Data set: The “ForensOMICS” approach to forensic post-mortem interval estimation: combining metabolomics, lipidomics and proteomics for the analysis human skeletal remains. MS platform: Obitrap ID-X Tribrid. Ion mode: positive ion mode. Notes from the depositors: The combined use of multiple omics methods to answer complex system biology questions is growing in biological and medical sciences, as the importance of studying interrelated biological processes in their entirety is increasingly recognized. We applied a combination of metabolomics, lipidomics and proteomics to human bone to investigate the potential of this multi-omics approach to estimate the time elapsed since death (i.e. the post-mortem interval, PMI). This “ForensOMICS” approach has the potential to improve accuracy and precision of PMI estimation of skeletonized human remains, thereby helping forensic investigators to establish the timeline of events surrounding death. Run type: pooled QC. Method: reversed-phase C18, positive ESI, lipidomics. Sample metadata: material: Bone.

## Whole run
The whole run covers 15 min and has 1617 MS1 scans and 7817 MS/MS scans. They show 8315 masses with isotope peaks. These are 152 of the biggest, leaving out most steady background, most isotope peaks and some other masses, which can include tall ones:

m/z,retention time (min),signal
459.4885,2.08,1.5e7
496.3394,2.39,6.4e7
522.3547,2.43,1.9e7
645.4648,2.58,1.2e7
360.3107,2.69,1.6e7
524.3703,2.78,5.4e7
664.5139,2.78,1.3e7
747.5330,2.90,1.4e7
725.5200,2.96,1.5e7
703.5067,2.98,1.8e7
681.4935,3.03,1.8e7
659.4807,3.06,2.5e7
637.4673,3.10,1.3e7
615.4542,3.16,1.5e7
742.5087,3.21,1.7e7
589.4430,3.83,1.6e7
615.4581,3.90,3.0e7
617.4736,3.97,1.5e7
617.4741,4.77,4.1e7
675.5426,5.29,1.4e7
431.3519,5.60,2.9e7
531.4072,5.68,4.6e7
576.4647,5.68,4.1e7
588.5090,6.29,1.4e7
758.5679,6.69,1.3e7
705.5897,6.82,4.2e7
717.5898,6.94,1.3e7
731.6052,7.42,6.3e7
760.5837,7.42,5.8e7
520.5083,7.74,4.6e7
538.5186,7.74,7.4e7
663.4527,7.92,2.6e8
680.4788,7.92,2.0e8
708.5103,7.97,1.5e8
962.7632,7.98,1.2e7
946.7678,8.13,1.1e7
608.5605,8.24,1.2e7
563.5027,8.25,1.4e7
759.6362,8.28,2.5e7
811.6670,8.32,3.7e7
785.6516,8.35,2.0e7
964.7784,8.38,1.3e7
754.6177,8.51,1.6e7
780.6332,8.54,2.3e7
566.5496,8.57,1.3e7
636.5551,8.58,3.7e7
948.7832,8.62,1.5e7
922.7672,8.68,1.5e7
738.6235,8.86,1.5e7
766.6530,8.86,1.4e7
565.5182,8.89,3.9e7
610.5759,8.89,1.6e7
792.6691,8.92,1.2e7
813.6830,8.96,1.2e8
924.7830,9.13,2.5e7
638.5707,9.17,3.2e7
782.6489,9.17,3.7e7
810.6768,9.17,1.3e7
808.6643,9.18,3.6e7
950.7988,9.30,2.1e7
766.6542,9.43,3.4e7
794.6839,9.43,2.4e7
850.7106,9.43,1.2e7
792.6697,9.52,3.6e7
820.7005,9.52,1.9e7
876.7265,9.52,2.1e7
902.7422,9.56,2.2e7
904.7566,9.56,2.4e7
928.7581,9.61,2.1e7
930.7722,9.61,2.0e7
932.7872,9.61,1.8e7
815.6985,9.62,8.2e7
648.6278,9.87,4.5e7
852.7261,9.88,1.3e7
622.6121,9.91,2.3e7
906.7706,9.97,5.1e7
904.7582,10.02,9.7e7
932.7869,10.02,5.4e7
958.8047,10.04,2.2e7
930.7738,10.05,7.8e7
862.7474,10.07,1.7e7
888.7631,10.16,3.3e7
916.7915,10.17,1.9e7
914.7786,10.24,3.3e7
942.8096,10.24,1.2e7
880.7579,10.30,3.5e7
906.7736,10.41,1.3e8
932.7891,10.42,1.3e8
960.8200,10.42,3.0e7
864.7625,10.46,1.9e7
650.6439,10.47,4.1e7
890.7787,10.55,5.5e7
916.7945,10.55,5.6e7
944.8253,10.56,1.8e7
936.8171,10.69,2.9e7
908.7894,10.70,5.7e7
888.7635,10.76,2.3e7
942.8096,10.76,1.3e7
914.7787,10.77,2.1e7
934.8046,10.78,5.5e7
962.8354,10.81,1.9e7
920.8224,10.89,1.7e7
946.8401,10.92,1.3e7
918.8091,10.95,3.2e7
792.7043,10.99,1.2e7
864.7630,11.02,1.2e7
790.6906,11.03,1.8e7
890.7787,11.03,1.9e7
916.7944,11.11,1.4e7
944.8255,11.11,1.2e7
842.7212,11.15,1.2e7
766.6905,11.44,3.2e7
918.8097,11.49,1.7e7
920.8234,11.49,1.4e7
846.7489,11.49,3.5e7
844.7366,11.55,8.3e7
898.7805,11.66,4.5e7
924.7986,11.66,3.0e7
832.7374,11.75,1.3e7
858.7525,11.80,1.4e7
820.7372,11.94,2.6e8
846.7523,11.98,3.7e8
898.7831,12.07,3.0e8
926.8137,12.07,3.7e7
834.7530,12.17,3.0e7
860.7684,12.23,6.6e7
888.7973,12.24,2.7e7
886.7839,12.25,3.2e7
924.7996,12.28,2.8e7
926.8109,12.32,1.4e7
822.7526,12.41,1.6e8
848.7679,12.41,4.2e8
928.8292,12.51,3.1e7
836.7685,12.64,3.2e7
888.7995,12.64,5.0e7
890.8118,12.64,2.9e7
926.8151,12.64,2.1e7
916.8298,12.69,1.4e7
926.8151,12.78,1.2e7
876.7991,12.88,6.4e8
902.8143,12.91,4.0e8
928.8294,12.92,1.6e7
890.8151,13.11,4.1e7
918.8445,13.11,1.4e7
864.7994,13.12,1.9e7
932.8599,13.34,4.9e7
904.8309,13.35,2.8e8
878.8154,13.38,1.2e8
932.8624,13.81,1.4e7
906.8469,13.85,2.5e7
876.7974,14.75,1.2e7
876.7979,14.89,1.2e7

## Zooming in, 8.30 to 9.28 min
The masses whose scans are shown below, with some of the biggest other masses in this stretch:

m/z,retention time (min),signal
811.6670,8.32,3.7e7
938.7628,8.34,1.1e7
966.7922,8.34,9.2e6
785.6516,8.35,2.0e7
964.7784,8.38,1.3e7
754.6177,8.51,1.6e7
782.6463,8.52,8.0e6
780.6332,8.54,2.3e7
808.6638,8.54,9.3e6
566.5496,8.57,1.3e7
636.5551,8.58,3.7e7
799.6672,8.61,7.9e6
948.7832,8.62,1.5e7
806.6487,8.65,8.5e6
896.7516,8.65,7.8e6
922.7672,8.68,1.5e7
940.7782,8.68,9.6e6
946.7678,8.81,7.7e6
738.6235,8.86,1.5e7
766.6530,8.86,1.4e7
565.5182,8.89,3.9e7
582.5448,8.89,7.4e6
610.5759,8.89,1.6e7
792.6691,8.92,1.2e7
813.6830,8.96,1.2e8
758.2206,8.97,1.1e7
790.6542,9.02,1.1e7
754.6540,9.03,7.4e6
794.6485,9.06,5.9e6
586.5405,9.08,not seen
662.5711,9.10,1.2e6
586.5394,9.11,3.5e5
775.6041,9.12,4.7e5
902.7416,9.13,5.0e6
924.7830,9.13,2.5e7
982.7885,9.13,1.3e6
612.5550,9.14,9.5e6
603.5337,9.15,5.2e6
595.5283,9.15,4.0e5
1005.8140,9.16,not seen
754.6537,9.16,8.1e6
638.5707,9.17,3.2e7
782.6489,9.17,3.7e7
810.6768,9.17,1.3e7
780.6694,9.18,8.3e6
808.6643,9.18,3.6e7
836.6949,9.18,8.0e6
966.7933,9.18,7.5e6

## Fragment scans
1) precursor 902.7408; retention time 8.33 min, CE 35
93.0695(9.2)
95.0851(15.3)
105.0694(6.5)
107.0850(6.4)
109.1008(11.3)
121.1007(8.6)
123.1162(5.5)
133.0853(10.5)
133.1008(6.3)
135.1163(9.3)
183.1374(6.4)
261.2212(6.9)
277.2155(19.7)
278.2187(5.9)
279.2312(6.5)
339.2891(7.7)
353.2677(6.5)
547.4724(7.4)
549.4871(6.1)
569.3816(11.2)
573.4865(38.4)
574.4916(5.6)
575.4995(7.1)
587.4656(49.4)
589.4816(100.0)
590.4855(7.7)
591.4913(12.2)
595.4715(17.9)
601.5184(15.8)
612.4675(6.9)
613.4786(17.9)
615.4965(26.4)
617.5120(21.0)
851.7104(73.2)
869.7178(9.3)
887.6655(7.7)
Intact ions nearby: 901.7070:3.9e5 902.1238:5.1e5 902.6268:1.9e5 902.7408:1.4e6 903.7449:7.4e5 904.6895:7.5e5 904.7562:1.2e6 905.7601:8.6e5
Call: Tentative composition C55H100NO8+.
Peak formulas, by exact mass: 617.5120 = C39H69O5+ | 615.4965 = C39H67O5+ | 613.4786 = C39H65O5+ | 601.5184 = C39H69O4+ | 589.4816 = C37H65O5+ | 587.4656 = C37H63O5+ | 575.4995 = C37H67O4+ | 573.4865 = C37H65O4+ | 549.4871 = C35H65O4+ | 547.4724 = C35H63O4+ | 353.2677 = C21H37O4+ | 339.2891 = C21H39O3+ | 279.2312 = C18H31O2+ | 277.2155 = C18H29O2+ | 261.2212 = C18H29O+ | 183.1374 = C11H19O2+ | 135.1163 = C10H15+ | 133.1008 = C10H13+ | 123.1162 = C9H15+ | 121.1007 = C9H13+ | 109.1008 = C8H13+ | 107.0850 = C8H11+ | 105.0694 = C8H9+ | 95.0851 = C7H11+ | 93.0695 = C7H9+

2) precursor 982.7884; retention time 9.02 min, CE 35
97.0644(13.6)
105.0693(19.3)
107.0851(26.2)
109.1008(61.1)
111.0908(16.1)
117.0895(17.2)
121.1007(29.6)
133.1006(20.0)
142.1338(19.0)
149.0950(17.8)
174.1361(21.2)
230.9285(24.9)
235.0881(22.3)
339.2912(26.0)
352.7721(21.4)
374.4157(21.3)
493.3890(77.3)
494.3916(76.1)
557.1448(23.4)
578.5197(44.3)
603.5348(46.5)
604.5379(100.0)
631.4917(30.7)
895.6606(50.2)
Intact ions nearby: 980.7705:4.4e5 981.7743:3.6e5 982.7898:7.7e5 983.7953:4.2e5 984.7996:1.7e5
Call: Low-mass fragments fit 142.1338 C7H16N3+, 133.1006 C10H13+, 121.1007 C9H13+, 111.0908 C6H11N2+, 109.1008 C8H13+, 107.0851 C8H11+, 105.0693 C8H9+, 97.0644 C6H9O+.

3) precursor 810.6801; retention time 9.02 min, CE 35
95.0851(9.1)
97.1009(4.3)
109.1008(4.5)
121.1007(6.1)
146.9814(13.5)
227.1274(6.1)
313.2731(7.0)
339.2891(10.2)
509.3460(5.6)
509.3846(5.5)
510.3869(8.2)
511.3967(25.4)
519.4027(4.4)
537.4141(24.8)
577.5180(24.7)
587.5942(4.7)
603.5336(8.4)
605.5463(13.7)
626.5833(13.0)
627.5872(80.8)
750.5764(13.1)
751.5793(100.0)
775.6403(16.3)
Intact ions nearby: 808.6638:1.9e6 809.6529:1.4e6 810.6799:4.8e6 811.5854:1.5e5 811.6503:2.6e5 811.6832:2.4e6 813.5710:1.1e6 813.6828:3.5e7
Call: Tentative composition C48H92NO8+.

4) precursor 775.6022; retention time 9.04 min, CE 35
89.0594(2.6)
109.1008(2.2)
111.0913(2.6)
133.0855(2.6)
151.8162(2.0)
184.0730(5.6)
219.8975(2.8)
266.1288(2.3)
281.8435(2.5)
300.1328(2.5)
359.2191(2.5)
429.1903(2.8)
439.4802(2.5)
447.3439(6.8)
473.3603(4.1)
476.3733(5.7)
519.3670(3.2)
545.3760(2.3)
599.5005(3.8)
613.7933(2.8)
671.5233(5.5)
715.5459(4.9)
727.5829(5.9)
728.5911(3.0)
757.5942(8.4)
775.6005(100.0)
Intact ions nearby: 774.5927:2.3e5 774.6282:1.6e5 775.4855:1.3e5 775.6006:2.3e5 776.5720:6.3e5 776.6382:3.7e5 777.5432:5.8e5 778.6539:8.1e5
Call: Low-mass fragments fit 133.0855 C6H13O3+, 111.0913 C6H11N2+, 109.1008 C8H13+, 89.0594 C4H9O2+. Possible markers: 133.0855 (polyethylene glycol unit), 89.0594 (polyethylene glycol unit).

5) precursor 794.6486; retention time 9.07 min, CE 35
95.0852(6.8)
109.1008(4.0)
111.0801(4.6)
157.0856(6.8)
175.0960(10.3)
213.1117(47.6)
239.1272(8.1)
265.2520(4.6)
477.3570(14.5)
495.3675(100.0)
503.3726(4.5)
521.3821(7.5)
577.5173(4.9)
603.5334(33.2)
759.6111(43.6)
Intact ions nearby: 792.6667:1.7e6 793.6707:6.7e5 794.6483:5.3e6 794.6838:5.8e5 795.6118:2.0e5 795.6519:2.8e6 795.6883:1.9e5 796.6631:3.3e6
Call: Ion C47H88NO8+, likely [M+NH4]+ of C47H84O8; structure open. Class: Glycerolipids.
Peak formulas, by exact mass: 759.6111 = C47H83O7+ | 603.5334 = C39H71O4+ | 577.5173 = C37H69O4+ | 521.3821 = C31H53O6+ | 495.3675 = C29H51O6+ | 477.3570 = C29H49O5+ | 265.2520 = C18H33O+ | 239.1272 = C13H19O4+ | 213.1117 = C11H17O4+ | 175.0960 = C8H15O4+ | 157.0856 = C8H13O3+ | 111.0801 = C7H11O+ | 109.1008 = C8H13+ | 95.0852 = C7H11+

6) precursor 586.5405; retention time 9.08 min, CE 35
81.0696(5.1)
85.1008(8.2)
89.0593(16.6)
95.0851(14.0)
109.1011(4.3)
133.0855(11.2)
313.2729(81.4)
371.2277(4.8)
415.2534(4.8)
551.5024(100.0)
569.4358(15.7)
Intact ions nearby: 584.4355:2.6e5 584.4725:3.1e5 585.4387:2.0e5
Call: The fragments point to diacylglycerol: DG 16:0_16:0, C35H68O5, [M+NH4]+.
Peak formulas, by exact mass: 551.5024 = C35H67O4+ | 313.2729 = C19H37O3+ | 109.1011 = C8H13+ | 95.0851 = C7H11+ | 85.1008 = C6H13+ | 81.0696 = C6H9+

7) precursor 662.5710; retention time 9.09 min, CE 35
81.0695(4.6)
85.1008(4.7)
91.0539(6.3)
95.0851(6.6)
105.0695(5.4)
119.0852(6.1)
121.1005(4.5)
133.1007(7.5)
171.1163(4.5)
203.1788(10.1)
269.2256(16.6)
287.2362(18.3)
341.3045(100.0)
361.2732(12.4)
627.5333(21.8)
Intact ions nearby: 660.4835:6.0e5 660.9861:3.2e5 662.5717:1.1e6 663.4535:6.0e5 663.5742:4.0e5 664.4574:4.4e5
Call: The fragments point to diacylglycerol: DG 18:0_20:4, C41H72O5, [M+NH4]+.
Peak formulas, by exact mass: 627.5333 = C41H71O4+ | 361.2732 = C23H37O3+ | 341.3045 = C21H41O3+ | 287.2362 = C20H31O+ | 269.2256 = C20H29+ | 203.1788 = C15H23+ | 171.1163 = C13H15+ | 133.1007 = C10H13+ | 121.1005 = C9H13+ | 119.0852 = C9H11+ | 105.0695 = C8H9+ | 95.0851 = C7H11+ | 91.0539 = C7H7+ | 85.1008 = C6H13+ | 81.0695 = C6H9+

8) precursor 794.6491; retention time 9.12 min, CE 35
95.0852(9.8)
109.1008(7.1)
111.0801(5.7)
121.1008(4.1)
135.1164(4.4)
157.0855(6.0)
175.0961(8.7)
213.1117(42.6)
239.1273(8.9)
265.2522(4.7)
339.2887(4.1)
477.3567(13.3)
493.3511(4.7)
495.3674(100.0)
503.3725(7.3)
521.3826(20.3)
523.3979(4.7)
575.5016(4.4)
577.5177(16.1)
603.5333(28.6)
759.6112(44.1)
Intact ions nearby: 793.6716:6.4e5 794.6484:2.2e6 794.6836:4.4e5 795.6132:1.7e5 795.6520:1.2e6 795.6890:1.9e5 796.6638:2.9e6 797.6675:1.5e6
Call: Ion C47H88NO8+, likely [M+NH4]+ of C47H84O8; structure open. Class: Glycerolipids.
Peak formulas, by exact mass: 759.6112 = C47H83O7+ | 603.5333 = C39H71O4+ | 577.5177 = C37H69O4+ | 575.5016 = C37H67O4+ | 523.3979 = C31H55O6+ | 521.3826 = C31H53O6+ | 495.3674 = C29H51O6+ | 493.3511 = C29H49O6+ | 477.3567 = C29H49O5+ | 339.2887 = C21H39O3+ | 265.2522 = C18H33O+ | 239.1273 = C13H19O4+ | 213.1117 = C11H17O4+ | 175.0961 = C8H15O4+ | 157.0855 = C8H13O3+ | 135.1164 = C10H15+ | 121.1008 = C9H13+ | 111.0801 = C7H11O+ | 109.1008 = C8H13+ | 95.0852 = C7H11+

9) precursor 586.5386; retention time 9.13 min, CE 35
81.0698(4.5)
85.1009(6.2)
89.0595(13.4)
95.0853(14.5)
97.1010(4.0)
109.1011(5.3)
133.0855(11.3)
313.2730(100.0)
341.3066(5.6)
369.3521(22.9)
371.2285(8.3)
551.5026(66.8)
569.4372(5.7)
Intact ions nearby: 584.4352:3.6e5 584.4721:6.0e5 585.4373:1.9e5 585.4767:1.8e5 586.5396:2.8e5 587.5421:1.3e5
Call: Fragments are those of a diacylglycerol. Mass fits DG 16:0_16:0, C35H68O5, as [M+NH4]+.
Peak formulas, by exact mass: 551.5026 = C35H67O4+ | 313.2730 = C19H37O3+ | 109.1011 = C8H13+ | 97.1010 = C7H13+ | 95.0853 = C7H11+ | 85.1009 = C6H13+ | 81.0698 = C6H9+

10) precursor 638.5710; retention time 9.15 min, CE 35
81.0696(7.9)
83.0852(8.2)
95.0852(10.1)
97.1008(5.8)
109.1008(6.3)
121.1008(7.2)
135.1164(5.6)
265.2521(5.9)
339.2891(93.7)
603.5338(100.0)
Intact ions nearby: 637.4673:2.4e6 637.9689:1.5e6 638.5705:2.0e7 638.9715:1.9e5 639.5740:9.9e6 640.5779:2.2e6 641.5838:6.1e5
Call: DG 18:1_18:1, C39H72O5, [M+NH4]+; diacylglycerol by its class-specific fragments. Double-bond positions are not determined.
Peak formulas, by exact mass: 603.5338 = C39H71O4+ | 339.2891 = C21H39O3+ | 265.2521 = C18H33O+ | 135.1164 = C10H15+ | 121.1008 = C9H13+ | 109.1008 = C8H13+ | 97.1008 = C7H13+ | 95.0852 = C7H11+ | 83.0852 = C6H11+ | 81.0696 = C6H9+

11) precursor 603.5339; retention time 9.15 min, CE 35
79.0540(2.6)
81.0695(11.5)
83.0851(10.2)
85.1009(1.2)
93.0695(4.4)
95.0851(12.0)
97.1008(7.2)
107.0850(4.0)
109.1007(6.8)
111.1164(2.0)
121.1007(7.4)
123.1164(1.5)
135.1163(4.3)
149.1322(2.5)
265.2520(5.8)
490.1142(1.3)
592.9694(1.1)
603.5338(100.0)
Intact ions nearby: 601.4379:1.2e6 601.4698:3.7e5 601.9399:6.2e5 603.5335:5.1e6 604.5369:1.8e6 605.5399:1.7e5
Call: Elutes with scan 10, and together they fit one molecule, C39H72O5, as [M+NH4]+ there and [M+H-H2O]+ here. That would make the ion C39H71O4+.
Peak formulas, by exact mass: 603.5338 = precursor | 265.2520 = C18H33O+ | 149.1322 = C11H17+ | 135.1163 = C10H15+ | 123.1164 = C9H15+ | 121.1007 = C9H13+ | 111.1164 = C8H15+ | 109.1007 = C8H13+ | 107.0850 = C8H11+ | 97.1008 = C7H13+ | 95.0851 = C7H11+ | 93.0695 = C7H9+ | 85.1009 = C6H13+ | 83.0851 = C6H11+ | 81.0695 = C6H9+ | 79.0540 = C6H7+

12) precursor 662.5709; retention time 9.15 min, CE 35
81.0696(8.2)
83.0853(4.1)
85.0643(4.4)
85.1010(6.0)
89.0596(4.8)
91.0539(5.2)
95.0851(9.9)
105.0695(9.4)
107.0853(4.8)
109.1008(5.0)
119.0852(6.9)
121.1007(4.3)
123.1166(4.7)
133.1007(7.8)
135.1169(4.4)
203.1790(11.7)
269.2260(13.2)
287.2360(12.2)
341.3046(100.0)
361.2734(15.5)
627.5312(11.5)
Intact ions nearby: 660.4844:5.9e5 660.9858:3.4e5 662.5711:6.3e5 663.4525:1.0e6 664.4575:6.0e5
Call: [M+NH4]+ of DG 18:0_20:4, C41H72O5 (rule-based lipid annotation).
Peak formulas, by exact mass: 627.5312 = C41H71O4+ | 361.2734 = C23H37O3+ | 341.3046 = C21H41O3+ | 287.2360 = C20H31O+ | 269.2260 = C20H29+ | 203.1790 = C15H23+ | 135.1169 = C10H15+ | 133.1007 = C10H13+ | 123.1166 = C9H15+ | 121.1007 = C9H13+ | 119.0852 = C9H11+ | 109.1008 = C8H13+ | 107.0853 = C8H11+ | 105.0695 = C8H9+ | 95.0851 = C7H11+ | 91.0539 = C7H7+ | 85.1010 = C6H13+ | 85.0643 = C5H9O+ | 83.0853 = C6H11+ | 81.0696 = C6H9+

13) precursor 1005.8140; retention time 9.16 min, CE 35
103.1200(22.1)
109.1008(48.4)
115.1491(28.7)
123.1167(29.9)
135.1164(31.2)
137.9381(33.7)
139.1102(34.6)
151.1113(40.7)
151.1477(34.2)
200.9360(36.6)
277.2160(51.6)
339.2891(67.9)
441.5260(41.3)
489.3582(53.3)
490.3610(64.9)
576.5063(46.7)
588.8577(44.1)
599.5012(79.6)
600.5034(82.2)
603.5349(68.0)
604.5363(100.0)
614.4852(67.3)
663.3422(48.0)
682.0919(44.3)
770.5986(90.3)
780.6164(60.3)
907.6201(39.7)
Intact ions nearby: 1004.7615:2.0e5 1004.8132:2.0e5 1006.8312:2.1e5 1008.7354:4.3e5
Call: Low-mass fragments fit 151.1477 C11H19+, 151.1113 C10H15O+, 135.1164 C10H15+, 123.1167 C9H15+, 109.1008 C8H13+.

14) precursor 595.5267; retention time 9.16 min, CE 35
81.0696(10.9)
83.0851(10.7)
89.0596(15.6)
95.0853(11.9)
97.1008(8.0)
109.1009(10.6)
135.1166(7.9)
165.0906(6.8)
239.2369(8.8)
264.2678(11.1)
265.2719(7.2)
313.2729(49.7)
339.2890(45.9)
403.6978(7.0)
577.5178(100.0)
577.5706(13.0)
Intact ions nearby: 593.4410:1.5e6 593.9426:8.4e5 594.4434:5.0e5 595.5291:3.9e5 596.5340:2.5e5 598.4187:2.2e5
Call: Ion C37H71O5+, likely [M+H]+ of C37H70O5; structure open. Class: Glycerolipids.
Peak formulas, by exact mass: 577.5178 = C37H69O4+ | 339.2890 = C21H39O3+ | 313.2729 = C19H37O3+ | 239.2369 = C16H31O+ | 165.0906 = C10H13O2+ | 135.1166 = C10H15+ | 109.1009 = C8H13+ | 97.1008 = C7H13+ | 95.0853 = C7H11+ | 83.0851 = C6H11+ | 81.0696 = C6H9+

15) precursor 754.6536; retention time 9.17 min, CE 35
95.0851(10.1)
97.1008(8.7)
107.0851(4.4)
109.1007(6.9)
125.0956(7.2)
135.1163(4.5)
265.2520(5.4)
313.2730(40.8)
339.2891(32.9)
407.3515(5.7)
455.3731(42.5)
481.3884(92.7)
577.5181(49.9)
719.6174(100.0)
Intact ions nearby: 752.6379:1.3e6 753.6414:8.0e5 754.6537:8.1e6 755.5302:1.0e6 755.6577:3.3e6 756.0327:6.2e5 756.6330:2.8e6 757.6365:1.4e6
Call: The ion is C45H88NO7+.
Peak formulas, by exact mass: 719.6174 = C45H83O6+ | 577.5181 = C37H69O4+ | 481.3884 = C29H53O5+ | 455.3731 = C27H51O5+ | 407.3515 = C26H47O3+ | 339.2891 = C21H39O3+ | 313.2730 = C19H37O3+ | 265.2520 = C18H33O+ | 135.1163 = C10H15+ | 125.0956 = C8H13O+ | 109.1007 = C8H13+ | 107.0851 = C8H11+ | 97.1008 = C7H13+ | 95.0851 = C7H11+

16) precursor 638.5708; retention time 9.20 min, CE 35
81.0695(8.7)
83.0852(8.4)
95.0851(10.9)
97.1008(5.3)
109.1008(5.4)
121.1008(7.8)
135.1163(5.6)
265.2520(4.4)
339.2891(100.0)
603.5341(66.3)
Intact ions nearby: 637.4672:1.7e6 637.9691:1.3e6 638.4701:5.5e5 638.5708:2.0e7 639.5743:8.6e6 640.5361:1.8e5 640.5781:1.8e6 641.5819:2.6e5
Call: The fragments point to diacylglycerol: DG 18:1_18:1, C39H72O5, [M+NH4]+.
Peak formulas, by exact mass: 603.5341 = C39H71O4+ | 339.2891 = C21H39O3+ | 265.2520 = C18H33O+ | 135.1163 = C10H15+ | 121.1008 = C9H13+ | 109.1008 = C8H13+ | 97.1008 = C7H13+ | 95.0851 = C7H11+ | 83.0852 = C6H11+ | 81.0695 = C6H9+

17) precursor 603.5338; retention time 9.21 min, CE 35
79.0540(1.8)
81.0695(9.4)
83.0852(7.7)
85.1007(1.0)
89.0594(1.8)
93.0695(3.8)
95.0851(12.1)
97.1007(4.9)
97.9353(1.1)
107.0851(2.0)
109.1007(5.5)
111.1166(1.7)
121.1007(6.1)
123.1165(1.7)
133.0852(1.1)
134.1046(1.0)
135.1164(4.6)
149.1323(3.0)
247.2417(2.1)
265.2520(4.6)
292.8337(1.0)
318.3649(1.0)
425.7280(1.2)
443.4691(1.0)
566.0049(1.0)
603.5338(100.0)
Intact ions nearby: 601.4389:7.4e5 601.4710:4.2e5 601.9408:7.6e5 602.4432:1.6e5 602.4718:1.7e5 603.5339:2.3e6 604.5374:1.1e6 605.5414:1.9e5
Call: Appears at about the same time as scan 10, and together they fit one molecule, C39H72O5, as [M+NH4]+ there and [M+H-H2O]+ here. The ion is then C39H71O4+.
Peak formulas, by exact mass: 603.5338 = precursor | 265.2520 = C18H33O+ | 247.2417 = C18H31+ | 149.1323 = C11H17+ | 135.1164 = C10H15+ | 123.1165 = C9H15+ | 121.1007 = C9H13+ | 111.1166 = C8H15+ | 109.1007 = C8H13+ | 107.0851 = C8H11+ | 97.1007 = C7H13+ | 95.0851 = C7H11+ | 93.0695 = C7H9+ | 85.1007 = C6H13+ | 83.0852 = C6H11+ | 81.0695 = C6H9+ | 79.0540 = C6H7+

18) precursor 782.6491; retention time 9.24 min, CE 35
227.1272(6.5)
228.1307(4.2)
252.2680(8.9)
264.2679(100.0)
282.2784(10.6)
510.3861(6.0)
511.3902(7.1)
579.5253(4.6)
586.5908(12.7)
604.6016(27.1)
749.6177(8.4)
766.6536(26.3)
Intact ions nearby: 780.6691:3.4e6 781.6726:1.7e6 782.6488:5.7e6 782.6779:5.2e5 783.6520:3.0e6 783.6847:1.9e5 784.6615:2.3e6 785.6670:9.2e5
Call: The fragments point to hexosylceramide: HexCer 18:1;O2/22:1, C46H87NO8, [M+H]+.
Peak formulas, by exact mass: 604.6016 = C40H78NO2+ | 586.5908 = C40H76NO+ | 282.2784 = C18H36NO+ | 264.2679 = C18H34N+ | 252.2680 = C17H34N+ | 227.1272 = C12H19O4+

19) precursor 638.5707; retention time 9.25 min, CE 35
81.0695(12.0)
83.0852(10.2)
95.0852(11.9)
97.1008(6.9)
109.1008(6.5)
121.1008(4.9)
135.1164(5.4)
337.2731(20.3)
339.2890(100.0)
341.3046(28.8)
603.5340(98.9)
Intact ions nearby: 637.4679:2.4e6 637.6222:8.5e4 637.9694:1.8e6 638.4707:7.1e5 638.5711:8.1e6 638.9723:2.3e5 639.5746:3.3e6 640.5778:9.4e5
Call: diacylglycerol; DG 18:1_18:1; C39H72O5; [M+NH4]+. Chain lengths come from the fragments; sn-positions and double-bond positions are open.
Peak formulas, by exact mass: 603.5340 = C39H71O4+ | 341.3046 = C21H41O3+ | 339.2890 = C21H39O3+ | 337.2731 = C21H37O3+ | 135.1164 = C10H15+ | 121.1008 = C9H13+ | 109.1008 = C8H13+ | 97.1008 = C7H13+ | 95.0852 = C7H11+ | 83.0852 = C6H11+ | 81.0695 = C6H9+

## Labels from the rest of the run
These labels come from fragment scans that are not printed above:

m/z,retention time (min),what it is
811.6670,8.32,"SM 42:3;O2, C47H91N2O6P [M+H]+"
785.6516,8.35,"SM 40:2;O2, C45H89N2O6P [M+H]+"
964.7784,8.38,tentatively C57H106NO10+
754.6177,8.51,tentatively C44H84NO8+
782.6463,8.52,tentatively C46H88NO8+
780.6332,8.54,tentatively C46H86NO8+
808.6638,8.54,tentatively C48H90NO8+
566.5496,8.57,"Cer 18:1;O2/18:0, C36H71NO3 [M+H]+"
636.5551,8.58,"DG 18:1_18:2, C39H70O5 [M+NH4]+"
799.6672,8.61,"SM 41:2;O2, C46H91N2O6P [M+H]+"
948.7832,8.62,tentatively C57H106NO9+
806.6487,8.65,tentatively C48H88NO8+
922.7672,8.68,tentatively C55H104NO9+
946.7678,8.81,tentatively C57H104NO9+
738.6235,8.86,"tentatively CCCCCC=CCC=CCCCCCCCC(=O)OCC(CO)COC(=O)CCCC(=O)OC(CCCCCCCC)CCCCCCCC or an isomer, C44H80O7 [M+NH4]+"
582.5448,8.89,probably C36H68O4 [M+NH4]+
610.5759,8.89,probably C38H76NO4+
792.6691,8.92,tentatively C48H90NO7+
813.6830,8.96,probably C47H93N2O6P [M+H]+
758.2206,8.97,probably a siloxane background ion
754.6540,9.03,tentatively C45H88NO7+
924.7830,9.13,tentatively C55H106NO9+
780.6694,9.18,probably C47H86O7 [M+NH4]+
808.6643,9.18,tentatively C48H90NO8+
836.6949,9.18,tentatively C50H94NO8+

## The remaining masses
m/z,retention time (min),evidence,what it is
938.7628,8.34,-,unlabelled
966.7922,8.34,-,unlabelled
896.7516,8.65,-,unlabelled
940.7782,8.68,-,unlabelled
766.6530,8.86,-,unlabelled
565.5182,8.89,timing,probably [M+H]+ of the molecule that gives 582.5448 (C36H68O4)
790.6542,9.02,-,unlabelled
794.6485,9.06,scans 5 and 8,probably C47H84O8 [M+NH4]+
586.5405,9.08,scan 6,"DG 16:0_16:0, C35H68O5 [M+NH4]+ (not in the survey scan, so doubtful)"
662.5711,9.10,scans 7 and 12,"DG 18:0_20:4, C41H72O5 [M+NH4]+"
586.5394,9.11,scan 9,"DG 16:0_16:0, C35H68O5 [M+NH4]+"
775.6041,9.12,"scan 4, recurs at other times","unlabelled (perhaps background, or a peak's tail)"
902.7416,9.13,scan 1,tentatively C55H100NO8+
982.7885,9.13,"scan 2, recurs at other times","unlabelled (perhaps background, or a peak's tail)"
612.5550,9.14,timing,probably [M+NH4]+ of the molecule that gives 595.5283 (C37H70O5)
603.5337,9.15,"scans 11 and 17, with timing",probably [M+H-H2O]+ of the molecule that gives 638.5707 (DG 18:1_18:1)
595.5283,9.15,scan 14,probably C37H70O5 [M+H]+
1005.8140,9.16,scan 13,unlabelled
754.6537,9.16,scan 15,C45H88NO7+
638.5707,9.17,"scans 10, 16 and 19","DG 18:1_18:1, C39H72O5 [M+NH4]+"
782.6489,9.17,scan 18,"HexCer 18:1;O2/22:1, C46H87NO8 [M+H]+"
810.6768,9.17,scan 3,tentatively C48H92NO8+
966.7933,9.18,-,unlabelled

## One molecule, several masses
- At 8.89 min, 2 masses probably come from one molecule, C36H68O4: 582.5448 [M+NH4]+ and 565.5182 [M+H]+.
- At 9.15 min, 2 masses probably come from one molecule, C37H70O5: 595.5283 [M+H]+ and 612.5550 [M+NH4]+.
- At 9.17 min, 2 masses probably come from one molecule, DG 18:1_18:1 (C39H72O5): 638.5707 [M+NH4]+ and 603.5337 [M+H-H2O]+.